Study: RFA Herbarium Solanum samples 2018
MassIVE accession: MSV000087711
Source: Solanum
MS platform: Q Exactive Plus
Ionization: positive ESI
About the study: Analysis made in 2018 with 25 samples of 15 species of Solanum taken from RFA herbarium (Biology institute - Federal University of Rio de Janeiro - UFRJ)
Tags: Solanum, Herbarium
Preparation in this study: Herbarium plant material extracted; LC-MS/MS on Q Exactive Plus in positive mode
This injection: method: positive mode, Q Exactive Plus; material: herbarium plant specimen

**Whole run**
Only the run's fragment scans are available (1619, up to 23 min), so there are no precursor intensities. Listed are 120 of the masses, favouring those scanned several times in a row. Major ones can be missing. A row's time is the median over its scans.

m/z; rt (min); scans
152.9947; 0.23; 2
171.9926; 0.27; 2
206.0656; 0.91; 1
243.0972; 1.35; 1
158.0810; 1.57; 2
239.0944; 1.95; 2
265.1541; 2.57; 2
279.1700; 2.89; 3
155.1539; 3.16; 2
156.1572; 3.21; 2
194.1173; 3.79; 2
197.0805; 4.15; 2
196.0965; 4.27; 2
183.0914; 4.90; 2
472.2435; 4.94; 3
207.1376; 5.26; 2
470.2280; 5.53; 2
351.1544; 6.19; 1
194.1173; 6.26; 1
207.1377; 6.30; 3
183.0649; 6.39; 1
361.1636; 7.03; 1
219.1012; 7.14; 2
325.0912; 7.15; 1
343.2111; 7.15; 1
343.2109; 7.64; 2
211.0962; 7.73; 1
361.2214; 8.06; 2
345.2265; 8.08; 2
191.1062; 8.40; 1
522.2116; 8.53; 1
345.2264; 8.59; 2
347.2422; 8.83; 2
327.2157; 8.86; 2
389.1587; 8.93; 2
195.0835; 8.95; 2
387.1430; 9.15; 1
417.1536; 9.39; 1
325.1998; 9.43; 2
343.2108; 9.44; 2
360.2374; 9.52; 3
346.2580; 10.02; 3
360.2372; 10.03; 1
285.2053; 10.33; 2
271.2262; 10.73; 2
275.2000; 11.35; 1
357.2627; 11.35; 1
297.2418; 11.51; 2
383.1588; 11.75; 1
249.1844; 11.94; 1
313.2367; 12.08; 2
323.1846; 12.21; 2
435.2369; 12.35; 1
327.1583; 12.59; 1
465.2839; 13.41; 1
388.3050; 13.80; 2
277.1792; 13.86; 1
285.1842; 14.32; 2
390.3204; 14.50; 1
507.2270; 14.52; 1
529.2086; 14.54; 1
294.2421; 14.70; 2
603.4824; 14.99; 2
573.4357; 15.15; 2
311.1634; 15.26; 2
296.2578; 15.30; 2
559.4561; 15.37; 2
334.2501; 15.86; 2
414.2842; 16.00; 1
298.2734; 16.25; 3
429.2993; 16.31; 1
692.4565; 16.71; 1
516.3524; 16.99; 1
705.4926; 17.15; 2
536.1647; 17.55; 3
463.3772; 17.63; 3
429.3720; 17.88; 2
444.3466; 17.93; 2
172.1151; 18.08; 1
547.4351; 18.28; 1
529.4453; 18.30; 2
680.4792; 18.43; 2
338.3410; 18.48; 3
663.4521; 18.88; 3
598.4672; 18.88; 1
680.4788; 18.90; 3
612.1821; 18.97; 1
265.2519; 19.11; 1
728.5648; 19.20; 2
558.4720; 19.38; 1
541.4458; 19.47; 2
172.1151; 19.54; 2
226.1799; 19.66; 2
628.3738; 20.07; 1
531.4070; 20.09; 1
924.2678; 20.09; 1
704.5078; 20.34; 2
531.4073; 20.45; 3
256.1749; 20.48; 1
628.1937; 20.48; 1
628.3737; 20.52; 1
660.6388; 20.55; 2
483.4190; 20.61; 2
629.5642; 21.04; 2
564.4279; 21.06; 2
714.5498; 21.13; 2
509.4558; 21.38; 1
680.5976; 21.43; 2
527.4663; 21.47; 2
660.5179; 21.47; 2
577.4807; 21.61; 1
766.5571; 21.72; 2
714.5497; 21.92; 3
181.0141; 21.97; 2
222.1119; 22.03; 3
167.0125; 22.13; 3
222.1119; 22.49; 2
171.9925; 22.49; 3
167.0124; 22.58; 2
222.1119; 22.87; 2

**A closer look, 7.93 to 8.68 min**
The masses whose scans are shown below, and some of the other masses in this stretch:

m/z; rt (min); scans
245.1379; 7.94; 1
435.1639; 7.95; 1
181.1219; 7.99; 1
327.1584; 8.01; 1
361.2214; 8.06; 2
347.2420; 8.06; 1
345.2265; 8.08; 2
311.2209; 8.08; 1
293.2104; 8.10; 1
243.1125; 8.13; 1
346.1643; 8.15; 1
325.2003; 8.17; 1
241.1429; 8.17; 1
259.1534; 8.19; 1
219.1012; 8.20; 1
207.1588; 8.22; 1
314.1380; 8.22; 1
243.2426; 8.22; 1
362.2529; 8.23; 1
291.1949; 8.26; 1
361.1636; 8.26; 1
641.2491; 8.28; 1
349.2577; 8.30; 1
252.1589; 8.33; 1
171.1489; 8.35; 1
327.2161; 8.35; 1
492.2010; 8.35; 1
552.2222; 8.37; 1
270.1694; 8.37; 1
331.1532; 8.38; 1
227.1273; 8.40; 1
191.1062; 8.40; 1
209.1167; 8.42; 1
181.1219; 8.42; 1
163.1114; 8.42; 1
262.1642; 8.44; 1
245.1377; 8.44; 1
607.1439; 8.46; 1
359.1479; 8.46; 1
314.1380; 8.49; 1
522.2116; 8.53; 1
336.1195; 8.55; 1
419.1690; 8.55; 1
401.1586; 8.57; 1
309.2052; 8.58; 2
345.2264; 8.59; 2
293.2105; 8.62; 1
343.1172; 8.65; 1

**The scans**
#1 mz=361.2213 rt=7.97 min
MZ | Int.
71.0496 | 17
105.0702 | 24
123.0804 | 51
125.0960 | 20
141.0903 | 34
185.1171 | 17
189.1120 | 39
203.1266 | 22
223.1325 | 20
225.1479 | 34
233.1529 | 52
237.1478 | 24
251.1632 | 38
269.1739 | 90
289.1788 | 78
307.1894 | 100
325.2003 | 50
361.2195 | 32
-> Ion C18H33O7+, likely [M+H]+ of C18H32O7; structure open. Estimated probability 0.87.
Peak formulas, by exact mass: m/z 71.0496 C4H7O+; m/z 105.0702 C8H9+; m/z 123.0804 C8H11O+; m/z 125.0960 C8H13O+; m/z 141.0903 C8H13O2+; m/z 185.1171 C10H17O3+ (loss of C8H16O4); m/z 189.1120 C9H17O4+ (loss of C9H16O3); m/z 203.1266 C10H19O4+ (loss of C8H14O3); m/z 225.1479 C13H21O3+ (loss of C5H12O4); m/z 233.1529 C15H21O2+; m/z 251.1632 C15H23O3+; m/z 269.1739 C15H25O4+ (loss of C3H8O3); m/z 289.1788 C18H25O3+; m/z 307.1894 C18H27O4+ (loss of 3 H2O); m/z 325.2003 C18H29O5+ (loss of 2 H2O); m/z 361.2195 C18H33O7+ precursor

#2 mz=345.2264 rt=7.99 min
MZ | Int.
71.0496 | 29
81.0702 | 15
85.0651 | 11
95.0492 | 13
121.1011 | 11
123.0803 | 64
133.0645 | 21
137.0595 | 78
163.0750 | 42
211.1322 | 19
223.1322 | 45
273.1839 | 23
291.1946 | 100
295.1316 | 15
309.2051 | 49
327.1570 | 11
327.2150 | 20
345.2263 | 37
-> Ion C18H33O6+, likely [M+H]+ of C18H32O6; structure open. Estimated probability 0.80.
Peak formulas, by exact mass: m/z 71.0496 C4H7O+; m/z 81.0702 C6H9+; m/z 85.0651 C5H9O+; m/z 95.0492 C6H7O+; m/z 121.1011 C9H13+; m/z 123.0803 C8H11O+; m/z 133.0645 C9H9O+; m/z 137.0595 C8H9O2+; m/z 163.0750 C10H11O2+; m/z 211.1322 C12H19O3+ (loss of C6H14O3); m/z 273.1839 C18H25O2+; m/z 291.1946 C18H27O3+ (loss of 3 H2O); m/z 309.2051 C18H29O4+ (loss of 2 H2O); m/z 345.2263 C18H33O6+ precursor
Candidates for C18H32O6 [M+H]+, with the chance of each: 6% delta14-9-PhytoF, CCC(O)C=CC(O)C1CC(O)C(CCCCCCCC(=O)O)O1; 6% delta14-10-PhytoF, CCC(O)C=CC1OC(C(O)CCCCCCCC(=O)O)CC1O; 88% not listed

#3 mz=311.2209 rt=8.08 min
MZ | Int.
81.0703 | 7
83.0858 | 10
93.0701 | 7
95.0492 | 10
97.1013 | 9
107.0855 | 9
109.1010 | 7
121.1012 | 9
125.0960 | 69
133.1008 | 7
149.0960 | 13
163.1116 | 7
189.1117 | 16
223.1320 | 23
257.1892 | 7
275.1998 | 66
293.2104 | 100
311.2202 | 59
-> Ion formula C18H31O4+; adduct and structure open. Estimated probability 1.00. Likely class: Fatty Acyls.
Peak formulas, by exact mass: m/z 81.0703 C6H9+; m/z 83.0858 C6H11+; m/z 93.0701 C7H9+; m/z 95.0492 C6H7O+; m/z 97.1013 C7H13+; m/z 107.0855 C8H11+; m/z 109.1010 C8H13+; m/z 121.1012 C9H13+ (loss of C9H18O4); m/z 125.0960 C8H13O+ (loss of C10H18O3); m/z 133.1008 C10H13+ (loss of C8H18O4); m/z 149.0960 C10H13O+ (loss of C8H18O3); m/z 163.1116 C11H15O+ (loss of C7H16O3); m/z 189.1117 C9H17O4+ (loss of C9H14); m/z 223.1320 C13H19O3+ (loss of C5H12O); m/z 257.1892 C18H25O+ (loss of 3 H2O); m/z 275.1998 C18H27O2+ (loss of 2 H2O); m/z 293.2104 C18H29O3+ (loss of H2O); m/z 311.2202 C18H31O4+ precursor

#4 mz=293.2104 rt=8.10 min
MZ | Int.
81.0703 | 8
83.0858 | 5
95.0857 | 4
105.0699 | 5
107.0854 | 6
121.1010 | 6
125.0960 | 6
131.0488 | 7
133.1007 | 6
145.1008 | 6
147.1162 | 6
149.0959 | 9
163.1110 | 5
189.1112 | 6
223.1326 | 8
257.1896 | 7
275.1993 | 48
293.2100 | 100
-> Ion formula C18H29O3+; adduct and structure open. Estimated probability 0.99.
Peak formulas, by exact mass: m/z 81.0703 C6H9+; m/z 83.0858 C6H11+; m/z 95.0857 C7H11+ (loss of C11H18O3); m/z 105.0699 C8H9+ (loss of C10H20O3); m/z 107.0854 C8H11+ (loss of C10H18O3); m/z 121.1010 C9H13+ (loss of C9H16O3); m/z 125.0960 C8H13O+ (loss of C10H16O2); m/z 131.0488 C9H7O+; m/z 133.1007 C10H13+ (loss of C8H16O3); m/z 145.1008 C11H13+ (loss of C7H16O3); m/z 147.1162 C11H15+ (loss of C7H14O3); m/z 149.0959 C10H13O+ (loss of C8H16O2); m/z 163.1110 C11H15O+ (loss of C7H14O2); m/z 223.1326 C13H19O3+ (loss of C5H10); m/z 257.1896 C18H25O+ (loss of 2 H2O); m/z 275.1993 C18H27O2+ (loss of H2O); m/z 293.2100 C18H29O3+ precursor

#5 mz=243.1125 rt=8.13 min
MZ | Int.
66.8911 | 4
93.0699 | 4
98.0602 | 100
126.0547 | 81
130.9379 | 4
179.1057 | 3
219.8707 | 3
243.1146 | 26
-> Ion C14H15N2O2+, likely [M+H]+ of C14H14N2O2; structure open. Estimated probability 0.90.
Peak formulas, by exact mass: m/z 93.0699 C7H9+ (loss of C7H6N2O2); m/z 98.0602 C5H8NO+ (loss of C9H7NO); m/z 126.0547 C6H8NO2+ (loss of C8H7N); m/z 243.1146 C14H15N2O2+ precursor

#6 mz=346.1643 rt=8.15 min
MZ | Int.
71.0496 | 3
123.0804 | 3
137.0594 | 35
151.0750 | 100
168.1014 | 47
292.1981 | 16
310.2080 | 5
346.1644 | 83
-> Ion C19H24NO5+, likely [M+H]+ of C19H23NO5; structure open. Estimated probability 0.98.
Peak formulas, by exact mass: m/z 137.0594 C8H9O2+; m/z 151.0750 C9H11O2+ (loss of C10H13NO3); m/z 168.1014 C9H14NO2+ (loss of C10H10O3); m/z 346.1644 C19H24NO5+ precursor

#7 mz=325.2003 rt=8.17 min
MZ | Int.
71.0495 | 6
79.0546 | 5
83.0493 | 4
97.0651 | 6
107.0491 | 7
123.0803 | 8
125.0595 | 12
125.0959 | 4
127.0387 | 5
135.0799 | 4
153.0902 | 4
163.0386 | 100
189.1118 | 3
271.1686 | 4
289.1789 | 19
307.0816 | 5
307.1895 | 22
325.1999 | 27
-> Best ion formula, uncertain: C18H29O5+. Estimated probability 0.70.
Peak formulas, by exact mass: m/z 71.0495 C4H7O+; m/z 79.0546 C6H7+; m/z 83.0493 C5H7O+; m/z 97.0651 C6H9O+; m/z 107.0491 C7H7O+; m/z 123.0803 C8H11O+; m/z 125.0595 C7H9O2+; m/z 127.0387 C6H7O3+ (loss of C12H22O2); m/z 135.0799 C9H11O+ (loss of C9H18O4); m/z 163.0386 C9H7O3+; m/z 271.1686 C18H23O2+ (loss of 3 H2O); m/z 289.1789 C18H25O3+ (loss of 2 H2O); m/z 307.1895 C18H27O4+ (loss of H2O); m/z 325.1999 C18H29O5+ precursor

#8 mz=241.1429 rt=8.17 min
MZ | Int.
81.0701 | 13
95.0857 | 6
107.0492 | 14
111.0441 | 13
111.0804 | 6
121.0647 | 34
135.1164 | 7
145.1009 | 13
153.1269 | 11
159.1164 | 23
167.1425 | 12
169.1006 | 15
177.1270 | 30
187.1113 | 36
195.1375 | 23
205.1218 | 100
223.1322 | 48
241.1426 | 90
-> Ion formula C13H21O4+; adduct and structure open. Estimated probability 1.00.
Peak formulas, by exact mass: m/z 81.0701 C6H9+ (loss of C7H12O4); m/z 95.0857 C7H11+ (loss of C6H10O4); m/z 107.0492 C7H7O+ (loss of C6H14O3); m/z 111.0441 C6H7O2+ (loss of C7H14O2); m/z 111.0804 C7H11O+ (loss of C6H10O3); m/z 121.0647 C8H9O+ (loss of C5H12O3); m/z 135.1164 C10H15+ (loss of C3H6O4); m/z 145.1009 C11H13+; m/z 153.1269 C10H17O+ (loss of C3H4O3); m/z 159.1164 C12H15+; m/z 167.1425 C11H19O+ (loss of C2H2O3); m/z 169.1006 C13H13+; m/z 177.1270 C12H17O+ (loss of CH2O2 + H2O); m/z 187.1113 C13H15O+ (loss of 3 H2O); m/z 195.1375 C12H19O2+ (loss of CH2O2); m/z 205.1218 C13H17O2+ (loss of 2 H2O); m/z 223.1322 C13H19O3+ (loss of H2O); m/z 241.1426 C13H21O4+ precursor

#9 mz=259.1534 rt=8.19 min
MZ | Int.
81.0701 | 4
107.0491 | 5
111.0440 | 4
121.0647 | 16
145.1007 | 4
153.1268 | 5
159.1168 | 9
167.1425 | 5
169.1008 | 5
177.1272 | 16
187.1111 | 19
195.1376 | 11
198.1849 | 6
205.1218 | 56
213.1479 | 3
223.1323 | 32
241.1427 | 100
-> Ion C13H23O5+, likely [M+H]+ of C13H22O5; structure open. Estimated probability 0.96.
Peak formulas, by exact mass: m/z 81.0701 C6H9+ (loss of C7H14O5); m/z 107.0491 C7H7O+; m/z 111.0440 C6H7O2+ (loss of C7H16O3); m/z 121.0647 C8H9O+; m/z 153.1268 C10H17O+ (loss of C3H6O4); m/z 159.1168 C12H15+; m/z 167.1425 C11H19O+ (loss of C2H4O4); m/z 169.1008 C13H13+; m/z 177.1272 C12H17O+; m/z 187.1111 C13H15O+; m/z 195.1376 C12H19O2+ (loss of CH2O2 + H2O); m/z 205.1218 C13H17O2+ (loss of 3 H2O); m/z 223.1323 C13H19O3+ (loss of 2 H2O); m/z 241.1427 C13H21O4+ (loss of H2O)
Candidates for C13H22O5 [M+H]+, with the chance of each: 12% O=C(O)CCCCCCCCC(=O)CCC(=O)O (in silico); 4% 7-oxotridecanedioic acid, O=C(O)CCCCCC(=O)CCCCCC(=O)O; 84% not listed

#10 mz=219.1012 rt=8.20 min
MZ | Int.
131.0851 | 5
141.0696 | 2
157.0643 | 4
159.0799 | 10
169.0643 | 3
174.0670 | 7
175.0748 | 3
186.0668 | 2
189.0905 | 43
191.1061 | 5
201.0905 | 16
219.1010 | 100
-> Ion formula C13H15O3+; adduct and structure open. Estimated probability 1.00.
Peak formulas, by exact mass: m/z 131.0851 C10H11+ (loss of C3H4O3); m/z 141.0696 C11H9+ (loss of C2H6O3); m/z 157.0643 C11H9O+ (loss of C2H6O2); m/z 159.0799 C11H11O+ (loss of C2H4O2); m/z 169.0643 C12H9O+; m/z 174.0670 C11H10O2+•; m/z 175.0748 C11H11O2+ (loss of C2H4O); m/z 189.0905 C12H13O2+ (loss of CH2O); m/z 191.1061 C12H15O2+ (loss of CO); m/z 201.0905 C13H13O2+ (loss of H2O); m/z 219.1010 C13H15O3+ precursor

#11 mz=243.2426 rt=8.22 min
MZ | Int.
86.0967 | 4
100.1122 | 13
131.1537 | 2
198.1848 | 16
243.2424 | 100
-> Ion C14H31N2O+, likely [M+H]+ of C14H30N2O; structure open. Estimated probability 0.92.
Peak formulas, by exact mass: m/z 86.0967 C5H12N+ (loss of C9H19NO); m/z 100.1122 C6H14N+ (loss of C8H17NO); m/z 131.1537 C7H19N2+ (loss of C7H12O); m/z 198.1848 C12H24NO+ (loss of C2H7N); m/z 243.2424 C14H31N2O+ precursor

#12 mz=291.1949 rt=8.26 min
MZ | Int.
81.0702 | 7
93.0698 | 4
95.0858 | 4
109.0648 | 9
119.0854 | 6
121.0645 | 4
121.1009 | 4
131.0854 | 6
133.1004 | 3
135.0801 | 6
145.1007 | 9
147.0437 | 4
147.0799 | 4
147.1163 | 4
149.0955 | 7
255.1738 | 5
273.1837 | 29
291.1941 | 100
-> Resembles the [M+H-2H2O]+ spectrum of FA 18:2;O3 (m/z 293.2111); the precursor differs by -H2. That gives C18H27O3+. The link is tentative.
Peak formulas, by exact mass: m/z 81.0702 C6H9+; m/z 93.0698 C7H9+ (loss of C11H18O3); m/z 95.0858 C7H11+ (loss of C11H16O3); m/z 109.0648 C7H9O+ (loss of C11H18O2); m/z 119.0854 C9H11+ (loss of C9H16O3); m/z 121.0645 C8H9O+ (loss of C10H18O2); m/z 121.1009 C9H13+ (loss of C9H14O3); m/z 131.0854 C10H11+ (loss of C8H16O3); m/z 133.1004 C10H13+ (loss of C8H14O3); m/z 135.0801 C9H11O+ (loss of C9H16O2); m/z 145.1007 C11H13+ (loss of C7H14O3); m/z 147.0799 C10H11O+ (loss of C8H16O2); m/z 147.1163 C11H15+ (loss of C7H12O3); m/z 149.0955 C10H13O+ (loss of C8H14O2); m/z 255.1738 C18H23O+ (loss of 2 H2O); m/z 273.1837 C18H25O2+ (loss of H2O); m/z 291.1941 C18H27O3+ precursor

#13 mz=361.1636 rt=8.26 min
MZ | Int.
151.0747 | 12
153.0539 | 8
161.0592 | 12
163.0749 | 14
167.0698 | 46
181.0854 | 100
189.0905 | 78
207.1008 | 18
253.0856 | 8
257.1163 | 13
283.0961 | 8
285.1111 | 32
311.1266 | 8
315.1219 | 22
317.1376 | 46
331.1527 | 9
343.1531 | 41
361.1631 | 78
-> Ion formula C20H25O6+; adduct and structure open. Estimated probability 1.00.
Peak formulas, by exact mass: m/z 151.0747 C9H11O2+; m/z 153.0539 C8H9O3+; m/z 161.0592 C10H9O2+; m/z 163.0749 C10H11O2+ (loss of C10H14O4); m/z 167.0698 C9H11O3+ (loss of C11H14O3); m/z 181.0854 C10H13O3+ (loss of C10H12O3); m/z 189.0905 C12H13O2+ (loss of C8H12O4); m/z 207.1008 C12H15O3+ (loss of C8H10O3); m/z 257.1163 C16H17O3+ (loss of C4H8O3); m/z 283.0961 C17H15O4+; m/z 285.1111 C17H17O4+ (loss of C3H8O2); m/z 311.1266 C19H19O4+; m/z 315.1219 C18H19O5+ (loss of C2H6O); m/z 317.1376 C18H21O5+ (loss of C2H4O); m/z 331.1527 C19H23O5+ (loss of CH2O); m/z 343.1531 C20H23O5+ (loss of H2O); m/z 361.1631 C20H25O6+ precursor

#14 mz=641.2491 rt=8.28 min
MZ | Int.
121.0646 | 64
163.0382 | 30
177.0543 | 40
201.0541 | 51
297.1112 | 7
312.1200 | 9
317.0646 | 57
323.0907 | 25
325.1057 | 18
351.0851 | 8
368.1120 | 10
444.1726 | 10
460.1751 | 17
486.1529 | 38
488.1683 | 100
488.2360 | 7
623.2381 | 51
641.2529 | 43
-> Best ion formula, uncertain: C36H37N2O9+. Estimated probability 0.58.
Peak formulas, by exact mass: m/z 121.0646 C8H9O+; m/z 163.0382 C9H7O3+; m/z 177.0543 C10H9O3+; m/z 201.0541 C12H9O3+; m/z 297.1112 C18H17O4+; m/z 317.0646 C16H13O7+; m/z 323.0907 C19H15O5+; m/z 325.1057 C19H17O5+; m/z 351.0851 C20H15O6+; m/z 368.1120 C20H18NO6+; m/z 444.1726 C31H24O3+•; m/z 460.1751 C27H26NO6+ (loss of C9H11NO3); m/z 486.1529 C28H24NO7+ (loss of C8H13NO2); m/z 488.1683 C28H26NO7+ (loss of C8H11NO2); m/z 623.2381 C36H35N2O8+ (loss of H2O); m/z 641.2529 C36H37N2O9+ precursor

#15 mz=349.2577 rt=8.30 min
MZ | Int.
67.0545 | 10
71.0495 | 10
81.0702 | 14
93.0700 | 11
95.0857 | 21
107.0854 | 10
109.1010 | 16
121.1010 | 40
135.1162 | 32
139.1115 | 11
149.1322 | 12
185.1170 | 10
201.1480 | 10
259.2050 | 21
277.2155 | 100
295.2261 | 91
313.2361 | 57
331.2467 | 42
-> Ion C18H37O6+, likely [M+H]+ of C18H36O6; structure open. Estimated probability 0.99.
Peak formulas, by exact mass: m/z 67.0545 C5H7+; m/z 71.0495 C4H7O+; m/z 81.0702 C6H9+; m/z 93.0700 C7H9+; m/z 95.0857 C7H11+; m/z 107.0854 C8H11+; m/z 109.1010 C8H13+; m/z 121.1010 C9H13+; m/z 135.1162 C10H15+; m/z 139.1115 C9H15O+; m/z 149.1322 C11H17+; m/z 185.1170 C10H17O3+; m/z 201.1480 C11H21O3+ (loss of C7H16O3); m/z 259.2050 C18H27O+; m/z 277.2155 C18H29O2+; m/z 295.2261 C18H31O3+ (loss of 3 H2O); m/z 313.2361 C18H33O4+ (loss of 2 H2O); m/z 331.2467 C18H35O5+ (loss of H2O)

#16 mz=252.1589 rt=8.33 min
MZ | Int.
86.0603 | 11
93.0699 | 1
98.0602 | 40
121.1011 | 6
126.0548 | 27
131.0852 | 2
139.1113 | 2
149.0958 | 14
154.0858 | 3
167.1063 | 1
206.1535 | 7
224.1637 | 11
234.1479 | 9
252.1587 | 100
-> Ion formula C14H22NO3+; adduct and structure open. Estimated probability 1.00.
Peak formulas, by exact mass: m/z 86.0603 C4H8NO+ (loss of C10H14O2); m/z 98.0602 C5H8NO+ (loss of C9H14O2); m/z 121.1011 C9H13+ (loss of C5H9NO3); m/z 126.0548 C6H8NO2+ (loss of C8H14O); m/z 131.0852 C10H11+ (loss of C4H11NO3); m/z 139.1113 C9H15O+ (loss of C5H7NO2); m/z 149.0958 C10H13O+ (loss of C4H9NO2); m/z 154.0858 C8H12NO2+ (loss of C6H10O); m/z 206.1535 C13H20NO+ (loss of CH2O2); m/z 224.1637 C13H22NO2+ (loss of CO); m/z 234.1479 C14H20NO2+ (loss of H2O); m/z 252.1587 C14H22NO3+ precursor

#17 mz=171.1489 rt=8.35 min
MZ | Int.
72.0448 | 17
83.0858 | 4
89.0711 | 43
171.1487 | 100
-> Ion C9H19N2O+, likely [M+H]+ of C9H18N2O; structure open. Estimated probability 0.90.
Peak formulas, by exact mass: m/z 72.0448 C3H6NO+ (loss of C6H13N); m/z 83.0858 C6H11+ (loss of C3H8N2O); m/z 89.0711 C3H9N2O+ (loss of C6H10); m/z 171.1487 C9H19N2O+ precursor
Candidates for C9H18N2O [M+H]+, with the chance of each: 28% 3-Cyclohexyl-1,1-dimethylurea, CN(C)C(=O)NC1CCCCC1; 72% not listed

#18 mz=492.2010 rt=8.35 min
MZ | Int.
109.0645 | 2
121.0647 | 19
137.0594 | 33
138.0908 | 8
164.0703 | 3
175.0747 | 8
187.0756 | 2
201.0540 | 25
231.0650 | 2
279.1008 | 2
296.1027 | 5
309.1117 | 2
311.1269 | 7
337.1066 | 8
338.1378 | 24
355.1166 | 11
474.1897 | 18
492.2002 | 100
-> Ion formula C28H30NO7+; adduct and structure open. Estimated probability 0.99.
Peak formulas, by exact mass: m/z 109.0645 C7H9O+; m/z 121.0647 C8H9O+; m/z 137.0594 C8H9O2+; m/z 138.0908 C8H12NO+; m/z 164.0703 C9H10NO2+; m/z 175.0747 C11H11O2+; m/z 187.0756 C12H11O2+; m/z 201.0540 C12H9O3+; m/z 231.0650 C13H11O4+; m/z 279.1008 C18H15O3+; m/z 309.1117 C19H17O4+ (loss of C9H13NO3); m/z 311.1269 C19H19O4+ (loss of C9H11NO3); m/z 337.1066 C20H17O5+ (loss of C8H13NO2); m/z 338.1378 C20H20NO4+ (loss of C8H10O3); m/z 355.1166 C20H19O6+ (loss of C8H11NO); m/z 474.1897 C28H28NO6+ (loss of H2O); m/z 492.2002 C28H30NO7+ precursor

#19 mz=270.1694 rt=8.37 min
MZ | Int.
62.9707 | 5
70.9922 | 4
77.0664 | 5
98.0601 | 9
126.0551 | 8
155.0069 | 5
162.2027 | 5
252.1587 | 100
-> Ion C14H24NO4+, likely [M+H]+ of C14H23NO4; structure open. Estimated probability 0.93.
Peak formulas, by exact mass: m/z 98.0601 C5H8NO+ (loss of C9H16O3); m/z 126.0551 C6H8NO2+ (loss of C8H16O2); m/z 252.1587 C14H22NO3+ (loss of H2O)
Candidates for C14H23NO4 [M+H]+, with the chance of each: 14% O=C(O)CCCCCCCC(=O)CN1CCCC1=O (in silico); 86% not listed

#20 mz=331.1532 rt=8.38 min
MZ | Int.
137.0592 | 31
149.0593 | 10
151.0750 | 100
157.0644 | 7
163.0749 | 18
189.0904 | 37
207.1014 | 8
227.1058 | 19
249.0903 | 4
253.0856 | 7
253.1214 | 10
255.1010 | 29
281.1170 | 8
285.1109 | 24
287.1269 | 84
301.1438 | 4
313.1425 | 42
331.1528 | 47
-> Ion formula C19H23O5+; adduct and structure open. Estimated probability 1.00.
Peak formulas, by exact mass: m/z 137.0592 C8H9O2+ (loss of C11H14O3); m/z 149.0593 C9H9O2+ (loss of C10H14O3); m/z 151.0750 C9H11O2+ (loss of C10H12O3); m/z 157.0644 C11H9O+ (loss of C8H14O4); m/z 163.0749 C10H11O2+ (loss of C9H12O3); m/z 189.0904 C12H13O2+ (loss of C7H10O3); m/z 207.1014 C12H15O3+ (loss of C7H8O2); m/z 227.1058 C15H15O2+ (loss of C4H8O3); m/z 249.0903 C17H13O2+; m/z 253.0856 C16H13O3+; m/z 253.1214 C17H17O2+ (loss of C2H6O3); m/z 255.1010 C16H15O3+ (loss of C3H8O2); m/z 281.1170 C18H17O3+; m/z 285.1109 C17H17O4+ (loss of C2H6O); m/z 287.1269 C17H19O4+ (loss of C2H4O); m/z 301.1438 C18H21O4+ (loss of CH2O); m/z 313.1425 C19H21O4+ (loss of H2O); m/z 331.1528 C19H23O5+ precursor
Candidates for C19H22O5 [M+H]+, with the chance of each: 8% Tetrahydrosappanone A Trimethyl Ether, COc1ccc2c(c1)OCC(Cc1ccc(OC)c(OC)c1)C2O; 7% COc1cc(C2Cc3cc(CCCO)cc(OC)c3O2)ccc1O (in silico); 4% Fragransol B, COc1cc(C2Oc3c(OC)cc(CCO)cc3C2C)ccc1O; 81% not listed

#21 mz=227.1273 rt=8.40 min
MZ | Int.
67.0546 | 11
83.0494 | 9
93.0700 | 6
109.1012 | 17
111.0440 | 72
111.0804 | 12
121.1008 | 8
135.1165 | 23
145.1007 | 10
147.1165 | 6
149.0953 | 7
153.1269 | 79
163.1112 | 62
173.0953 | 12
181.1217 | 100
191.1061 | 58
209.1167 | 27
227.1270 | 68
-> Level 3: related to the [M+H-H2O]+ ion of Sebacic acid, O=C(O)CCCCCCCCC(=O)O, with +C2H2O (+42.0106 Da). Ion formula C12H19O4+. The link is tentative.
Peak formulas, by exact mass: m/z 67.0546 C5H7+ (loss of C7H12O4); m/z 83.0494 C5H7O+ (loss of C7H12O3); m/z 93.0700 C7H9+ (loss of C5H10O4); m/z 111.0804 C7H11O+ (loss of C5H8O3); m/z 121.1008 C9H13+ (loss of C3H6O4); m/z 149.0953 C10H13O+ (loss of C2H6O3); m/z 153.1269 C10H17O+ (loss of C2H2O3); m/z 163.1112 C11H15O+ (loss of CH2O2 + H2O); m/z 173.0953 C12H13O+ (loss of 3 H2O); m/z 181.1217 C11H17O2+ (loss of CH2O2); m/z 191.1061 C12H15O2+ (loss of 2 H2O); m/z 209.1167 C12H17O3+ (loss of H2O); m/z 227.1270 C12H19O4+ precursor

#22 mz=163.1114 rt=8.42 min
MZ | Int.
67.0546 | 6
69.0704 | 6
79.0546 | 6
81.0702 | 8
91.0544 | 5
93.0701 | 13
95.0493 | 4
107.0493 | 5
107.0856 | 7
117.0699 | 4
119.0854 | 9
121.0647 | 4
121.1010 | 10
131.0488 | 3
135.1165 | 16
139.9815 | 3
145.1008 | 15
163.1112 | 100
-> Ion formula C11H15O+; adduct and structure open. Estimated probability 1.00.
Peak formulas, by exact mass: m/z 67.0546 C5H7+ (loss of C6H8O); m/z 69.0704 C5H9+ (loss of C6H6O); m/z 79.0546 C6H7+ (loss of C5H8O); m/z 81.0702 C6H9+ (loss of C5H6O); m/z 91.0544 C7H7+ (loss of C4H8O); m/z 93.0701 C7H9+ (loss of C4H6O); m/z 95.0493 C6H7O+ (loss of C5H8); m/z 107.0493 C7H7O+ (loss of C4H8); m/z 107.0856 C8H11+ (loss of C3H4O); m/z 117.0699 C9H9+ (loss of C2H6O); m/z 119.0854 C9H11+ (loss of C2H4O); m/z 121.0647 C8H9O+ (loss of C3H6); m/z 121.1010 C9H13+ (loss of C2H2O); m/z 135.1165 C10H15+ (loss of CO); m/z 145.1008 C11H13+ (loss of H2O); m/z 163.1112 C11H15O+ precursor

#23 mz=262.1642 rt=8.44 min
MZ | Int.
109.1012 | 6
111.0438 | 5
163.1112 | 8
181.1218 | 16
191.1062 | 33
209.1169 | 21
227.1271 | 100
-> Ion formula C12H24NO5+; adduct and structure open. Estimated probability 1.00.
Peak formulas, by exact mass: m/z 109.1012 C8H13+ (loss of C4H11NO5); m/z 111.0438 C6H7O2+; m/z 163.1112 C11H15O+; m/z 181.1218 C11H17O2+; m/z 191.1062 C12H15O2+; m/z 209.1169 C12H17O3+ (loss of 2 H2O + NH3); m/z 227.1271 C12H19O4+ (loss of H2O + NH3)

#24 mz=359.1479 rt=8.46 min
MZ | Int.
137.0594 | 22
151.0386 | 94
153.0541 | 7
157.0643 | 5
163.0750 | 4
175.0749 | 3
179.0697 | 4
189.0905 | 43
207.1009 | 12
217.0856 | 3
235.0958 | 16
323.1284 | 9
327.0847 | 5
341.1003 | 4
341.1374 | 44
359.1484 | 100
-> Ion C20H23O6+, likely [M+H]+ of C20H22O6; structure open. Estimated probability 0.94.
Peak formulas, by exact mass: m/z 137.0594 C8H9O2+; m/z 151.0386 C8H7O3+; m/z 153.0541 C8H9O3+; m/z 157.0643 C11H9O+; m/z 163.0750 C10H11O2+ (loss of C10H12O4); m/z 179.0697 C10H11O3+ (loss of C10H12O3); m/z 189.0905 C12H13O2+ (loss of C8H10O4); m/z 207.1009 C12H15O3+ (loss of C8H8O3); m/z 235.0958 C13H15O4+ (loss of C7H8O2); m/z 341.1374 C20H21O5+ (loss of H2O); m/z 359.1484 C20H23O6+ precursor
Candidates for C20H22O6 [M+H]+, with the chance of each: 4% COc1cc(C(=O)C2COC(c3ccc(O)c(OC)c3)C2C)ccc1O; 4% COc1cc(CC2COCC2C(=O)c2ccc(O)c(OC)c2)ccc1O; 3% pinoresinol, COc1cc(C2OCC3C(c4ccc(O)c(OC)c4)OCC23)ccc1O; 89% not listed

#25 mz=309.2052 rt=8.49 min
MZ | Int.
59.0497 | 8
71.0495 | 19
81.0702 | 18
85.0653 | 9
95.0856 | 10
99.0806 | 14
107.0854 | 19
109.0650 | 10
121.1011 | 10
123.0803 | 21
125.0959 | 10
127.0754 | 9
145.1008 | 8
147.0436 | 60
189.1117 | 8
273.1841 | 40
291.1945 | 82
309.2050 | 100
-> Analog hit: FA 18:2;O3 | [M+H-2H2O]+ | delta +15.9949 | +O. That gives C18H29O4+. The formula is firmer than the structure.
Peak formulas, by exact mass: m/z 71.0495 C4H7O+; m/z 81.0702 C6H9+; m/z 85.0653 C5H9O+; m/z 95.0856 C7H11+; m/z 99.0806 C6H11O+; m/z 107.0854 C8H11+; m/z 109.0650 C7H9O+; m/z 121.1011 C9H13+ (loss of C9H16O4); m/z 123.0803 C8H11O+ (loss of C10H18O3); m/z 125.0959 C8H13O+ (loss of C10H16O3); m/z 145.1008 C11H13+ (loss of C7H16O4); m/z 189.1117 C9H17O4+ (loss of C9H12); m/z 273.1841 C18H25O2+ (loss of 2 H2O); m/z 291.1945 C18H27O3+ (loss of H2O); m/z 309.2050 C18H29O4+ precursor

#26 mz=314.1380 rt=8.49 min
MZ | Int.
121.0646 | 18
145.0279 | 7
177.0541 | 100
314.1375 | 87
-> Ion formula C18H20NO4+; adduct and structure open. Estimated probability 1.00.
Peak formulas, by exact mass: m/z 121.0646 C8H9O+ (loss of C10H11NO3); m/z 145.0279 C9H5O2+ (loss of C9H15NO2); m/z 177.0541 C10H9O3+ (loss of C8H11NO); m/z 314.1375 C18H20NO4+ precursor

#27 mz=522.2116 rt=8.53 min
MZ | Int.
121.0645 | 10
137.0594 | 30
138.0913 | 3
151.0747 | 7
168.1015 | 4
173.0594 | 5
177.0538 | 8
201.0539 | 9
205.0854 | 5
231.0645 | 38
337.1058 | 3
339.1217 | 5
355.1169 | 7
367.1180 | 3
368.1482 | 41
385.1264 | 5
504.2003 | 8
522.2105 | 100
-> Best ion formula, uncertain: C29H32NO8+. Estimated probability 0.76.
Peak formulas, by exact mass: m/z 121.0645 C8H9O+; m/z 137.0594 C8H9O2+; m/z 138.0913 C8H12NO+; m/z 151.0747 C9H11O2+; m/z 168.1015 C9H14NO2+; m/z 173.0594 C11H9O2+; m/z 177.0538 C10H9O3+; m/z 201.0539 C12H9O3+; m/z 205.0854 C12H13O3+; m/z 231.0645 C13H11O4+; m/z 337.1058 C20H17O5+ (loss of C9H15NO3); m/z 339.1217 C20H19O5+ (loss of C9H13NO3); m/z 355.1169 C20H19O6+ (loss of C9H13NO2); m/z 367.1180 C21H19O6+ (loss of C8H13NO2); m/z 368.1482 C21H22NO5+ (loss of C8H10O3); m/z 504.2003 C29H30NO7+ (loss of H2O); m/z 522.2105 C29H32NO8+ precursor

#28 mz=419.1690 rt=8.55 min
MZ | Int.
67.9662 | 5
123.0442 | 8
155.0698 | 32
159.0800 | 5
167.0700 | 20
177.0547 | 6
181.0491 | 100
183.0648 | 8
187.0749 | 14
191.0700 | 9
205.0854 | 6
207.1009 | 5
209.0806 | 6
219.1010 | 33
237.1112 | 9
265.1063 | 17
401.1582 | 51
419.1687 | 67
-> Ion C22H27O8+, likely [M+H]+ of C22H26O8; structure open. Estimated probability 0.91.
Peak formulas, by exact mass: m/z 123.0442 C7H7O2+; m/z 155.0698 C8H11O3+; m/z 159.0800 C11H11O+; m/z 167.0700 C9H11O3+; m/z 177.0547 C10H9O3+; m/z 181.0491 C9H9O4+; m/z 183.0648 C9H11O4+; m/z 187.0749 C12H11O2+; m/z 191.0700 C11H11O3+; m/z 205.0854 C12H13O3+; m/z 207.1009 C12H15O3+; m/z 209.0806 C11H13O4+; m/z 219.1010 C13H15O3+; m/z 237.1112 C13H17O4+ (loss of C9H10O4); m/z 265.1063 C14H17O5+ (loss of C8H10O3); m/z 401.1582 C22H25O7+ (loss of H2O); m/z 419.1687 C22H27O8+ precursor
Candidates for C22H26O8 [M+H]+, with the chance of each: 8% syringaresinol, COc1cc(C2OCC3C(c4cc(OC)c(O)c(OC)c4)OCC23)cc(OC)c1O; 4% COc1cc(C(=O)C2COC(c3cc(OC)c(O)c(OC)c3)C2C)cc(OC)c1O (in silico); 88% not listed

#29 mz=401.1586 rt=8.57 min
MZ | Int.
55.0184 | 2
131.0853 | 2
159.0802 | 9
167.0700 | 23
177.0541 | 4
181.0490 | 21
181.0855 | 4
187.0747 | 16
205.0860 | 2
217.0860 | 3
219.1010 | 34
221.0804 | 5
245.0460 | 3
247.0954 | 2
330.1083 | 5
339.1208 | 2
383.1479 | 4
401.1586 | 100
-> Appears at about the same time as scan 28, and together they fit one molecule, C22H26O8, as [M+H]+ there and [M+H-H2O]+ here. The ion is then C22H25O7+.
Peak formulas, by exact mass: m/z 55.0184 C3H3O+; m/z 131.0853 C10H11+; m/z 159.0802 C11H11O+; m/z 167.0700 C9H11O3+; m/z 177.0541 C10H9O3+; m/z 181.0490 C9H9O4+; m/z 181.0855 C10H13O3+; m/z 187.0747 C12H11O2+; m/z 205.0860 C12H13O3+ (loss of C10H12O4); m/z 217.0860 C13H13O3+ (loss of C9H12O4); m/z 219.1010 C13H15O3+ (loss of C9H10O4); m/z 221.0804 C12H13O4+ (loss of C10H12O3); m/z 247.0954 C14H15O4+ (loss of C8H10O3); m/z 383.1479 C22H23O6+ (loss of H2O); m/z 401.1586 C22H25O7+ precursor

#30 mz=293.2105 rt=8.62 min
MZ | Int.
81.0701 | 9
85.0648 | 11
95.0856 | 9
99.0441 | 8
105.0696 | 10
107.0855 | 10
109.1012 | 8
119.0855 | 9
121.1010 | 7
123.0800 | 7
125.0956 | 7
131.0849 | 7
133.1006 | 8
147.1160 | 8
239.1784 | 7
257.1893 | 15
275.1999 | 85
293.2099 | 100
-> Ion formula C18H29O3+; adduct and structure open. Estimated probability 1.00.
Peak formulas, by exact mass: m/z 81.0701 C6H9+; m/z 85.0648 C5H9O+; m/z 95.0856 C7H11+ (loss of C11H18O3); m/z 99.0441 C5H7O2+ (loss of C13H22O); m/z 105.0696 C8H9+ (loss of C10H20O3); m/z 107.0855 C8H11+ (loss of C10H18O3); m/z 109.1012 C8H13+ (loss of C10H16O3); m/z 119.0855 C9H11+ (loss of C9H18O3); m/z 121.1010 C9H13+ (loss of C9H16O3); m/z 123.0800 C8H11O+ (loss of C10H18O2); m/z 125.0956 C8H13O+ (loss of C10H16O2); m/z 131.0849 C10H11+ (loss of C8H18O3); m/z 133.1006 C10H13+ (loss of C8H16O3); m/z 147.1160 C11H15+ (loss of C7H14O3); m/z 239.1784 C18H23+ (loss of 3 H2O); m/z 257.1893 C18H25O+ (loss of 2 H2O); m/z 275.1999 C18H27O2+ (loss of H2O); m/z 293.2099 C18H29O3+ precursor

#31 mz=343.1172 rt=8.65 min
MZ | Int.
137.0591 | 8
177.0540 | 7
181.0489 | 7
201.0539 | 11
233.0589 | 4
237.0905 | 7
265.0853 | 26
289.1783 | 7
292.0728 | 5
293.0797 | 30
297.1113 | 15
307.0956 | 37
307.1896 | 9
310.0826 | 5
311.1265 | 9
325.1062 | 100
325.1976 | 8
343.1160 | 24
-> Ion formula C19H19O6+; adduct and structure open. Estimated probability 1.00.
Peak formulas, by exact mass: m/z 137.0591 C8H9O2+; m/z 177.0540 C10H9O3+ (loss of C9H10O3); m/z 181.0489 C9H9O4+ (loss of C10H10O2); m/z 201.0539 C12H9O3+ (loss of C7H10O3); m/z 233.0589 C16H9O2+; m/z 237.0905 C16H13O2+ (loss of C3H6O4); m/z 265.0853 C17H13O3+ (loss of C2H6O3); m/z 293.0797 C18H13O4+; m/z 297.1113 C18H17O4+ (loss of CH2O2); m/z 307.0956 C19H15O4+ (loss of 2 H2O); m/z 325.1062 C19H17O5+ (loss of H2O); m/z 343.1160 C19H19O6+ precursor

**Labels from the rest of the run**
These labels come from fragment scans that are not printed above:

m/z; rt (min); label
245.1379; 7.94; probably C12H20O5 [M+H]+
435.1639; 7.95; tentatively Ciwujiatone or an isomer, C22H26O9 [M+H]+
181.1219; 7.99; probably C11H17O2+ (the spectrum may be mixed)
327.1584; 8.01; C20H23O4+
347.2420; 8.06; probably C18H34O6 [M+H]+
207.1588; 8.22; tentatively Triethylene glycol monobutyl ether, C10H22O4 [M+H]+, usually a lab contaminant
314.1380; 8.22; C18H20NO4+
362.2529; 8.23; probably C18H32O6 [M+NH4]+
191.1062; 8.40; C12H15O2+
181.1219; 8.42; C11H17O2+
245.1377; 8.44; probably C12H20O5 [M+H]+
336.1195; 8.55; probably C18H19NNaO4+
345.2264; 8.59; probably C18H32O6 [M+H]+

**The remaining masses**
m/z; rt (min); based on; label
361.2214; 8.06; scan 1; probably C18H32O7 [M+H]+
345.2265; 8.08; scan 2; probably C18H32O6 [M+H]+
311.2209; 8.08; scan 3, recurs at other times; C18H31O4+ (perhaps background, or a peak's tail)
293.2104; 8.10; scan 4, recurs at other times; C18H29O3+ (perhaps background, or a peak's tail)
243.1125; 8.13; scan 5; probably C14H14N2O2 [M+H]+
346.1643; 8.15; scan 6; probably C19H23NO5 [M+H]+
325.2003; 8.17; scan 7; tentatively C18H29O5+
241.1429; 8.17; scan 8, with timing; probably [M+H-H2O]+ of the molecule that gives 259.1534 (C13H22O5)
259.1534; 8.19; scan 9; probably C13H22O5 [M+H]+
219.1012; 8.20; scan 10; C13H15O3+
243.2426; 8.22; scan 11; probably C14H30N2O [M+H]+
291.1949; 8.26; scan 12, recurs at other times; C18H27O3+ (perhaps background, or a peak's tail)
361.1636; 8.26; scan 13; C20H25O6+
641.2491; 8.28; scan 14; tentatively C36H37N2O9+
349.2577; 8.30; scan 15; probably C18H36O6 [M+H]+
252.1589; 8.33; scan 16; C14H22NO3+
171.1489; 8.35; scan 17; probably C9H18N2O [M+H]+
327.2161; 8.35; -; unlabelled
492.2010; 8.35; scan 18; C28H30NO7+
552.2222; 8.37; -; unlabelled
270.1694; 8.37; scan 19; probably C14H23NO4 [M+H]+
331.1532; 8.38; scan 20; C19H23O5+
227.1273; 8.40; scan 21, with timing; probably [M+H-H2O]+ of the molecule that gives 245.1377 (C12H20O5)
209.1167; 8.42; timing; probably [M+H-2H2O]+ of the molecule that gives 245.1377 (C12H20O5)
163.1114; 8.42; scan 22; C11H15O+
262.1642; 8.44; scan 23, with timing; probably [M+NH4]+ of the molecule that gives 245.1377 (C12H20O5)
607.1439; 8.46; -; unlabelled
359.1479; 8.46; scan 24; probably C20H22O6 [M+H]+
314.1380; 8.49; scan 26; C18H20NO4+
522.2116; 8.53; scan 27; tentatively C29H32NO8+
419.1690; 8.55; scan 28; probably C22H26O8 [M+H]+
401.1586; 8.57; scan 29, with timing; probably [M+H-H2O]+ of the molecule that gives 419.1690 (C22H26O8)
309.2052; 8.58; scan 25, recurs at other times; C18H29O4+ (perhaps background, or a peak's tail)
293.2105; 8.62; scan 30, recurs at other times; C18H29O3+ (perhaps background, or a peak's tail)
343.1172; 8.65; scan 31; C19H19O6+

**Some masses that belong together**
- At 8.19 min, 2 masses probably come from one molecule, C13H22O5: 259.1534 [M+H]+ and 241.1429 [M+H-H2O]+.
- At 8.44 min, 4 masses probably come from one molecule, C12H20O5: 245.1377 [M+H]+, 262.1642 [M+NH4]+, 227.1273 [M+H-H2O]+ and 209.1167 [M+H-2H2O]+.
- At 8.55 min, 2 masses probably come from one molecule, C22H26O8: 419.1690 [M+H]+ and 401.1586 [M+H-H2O]+.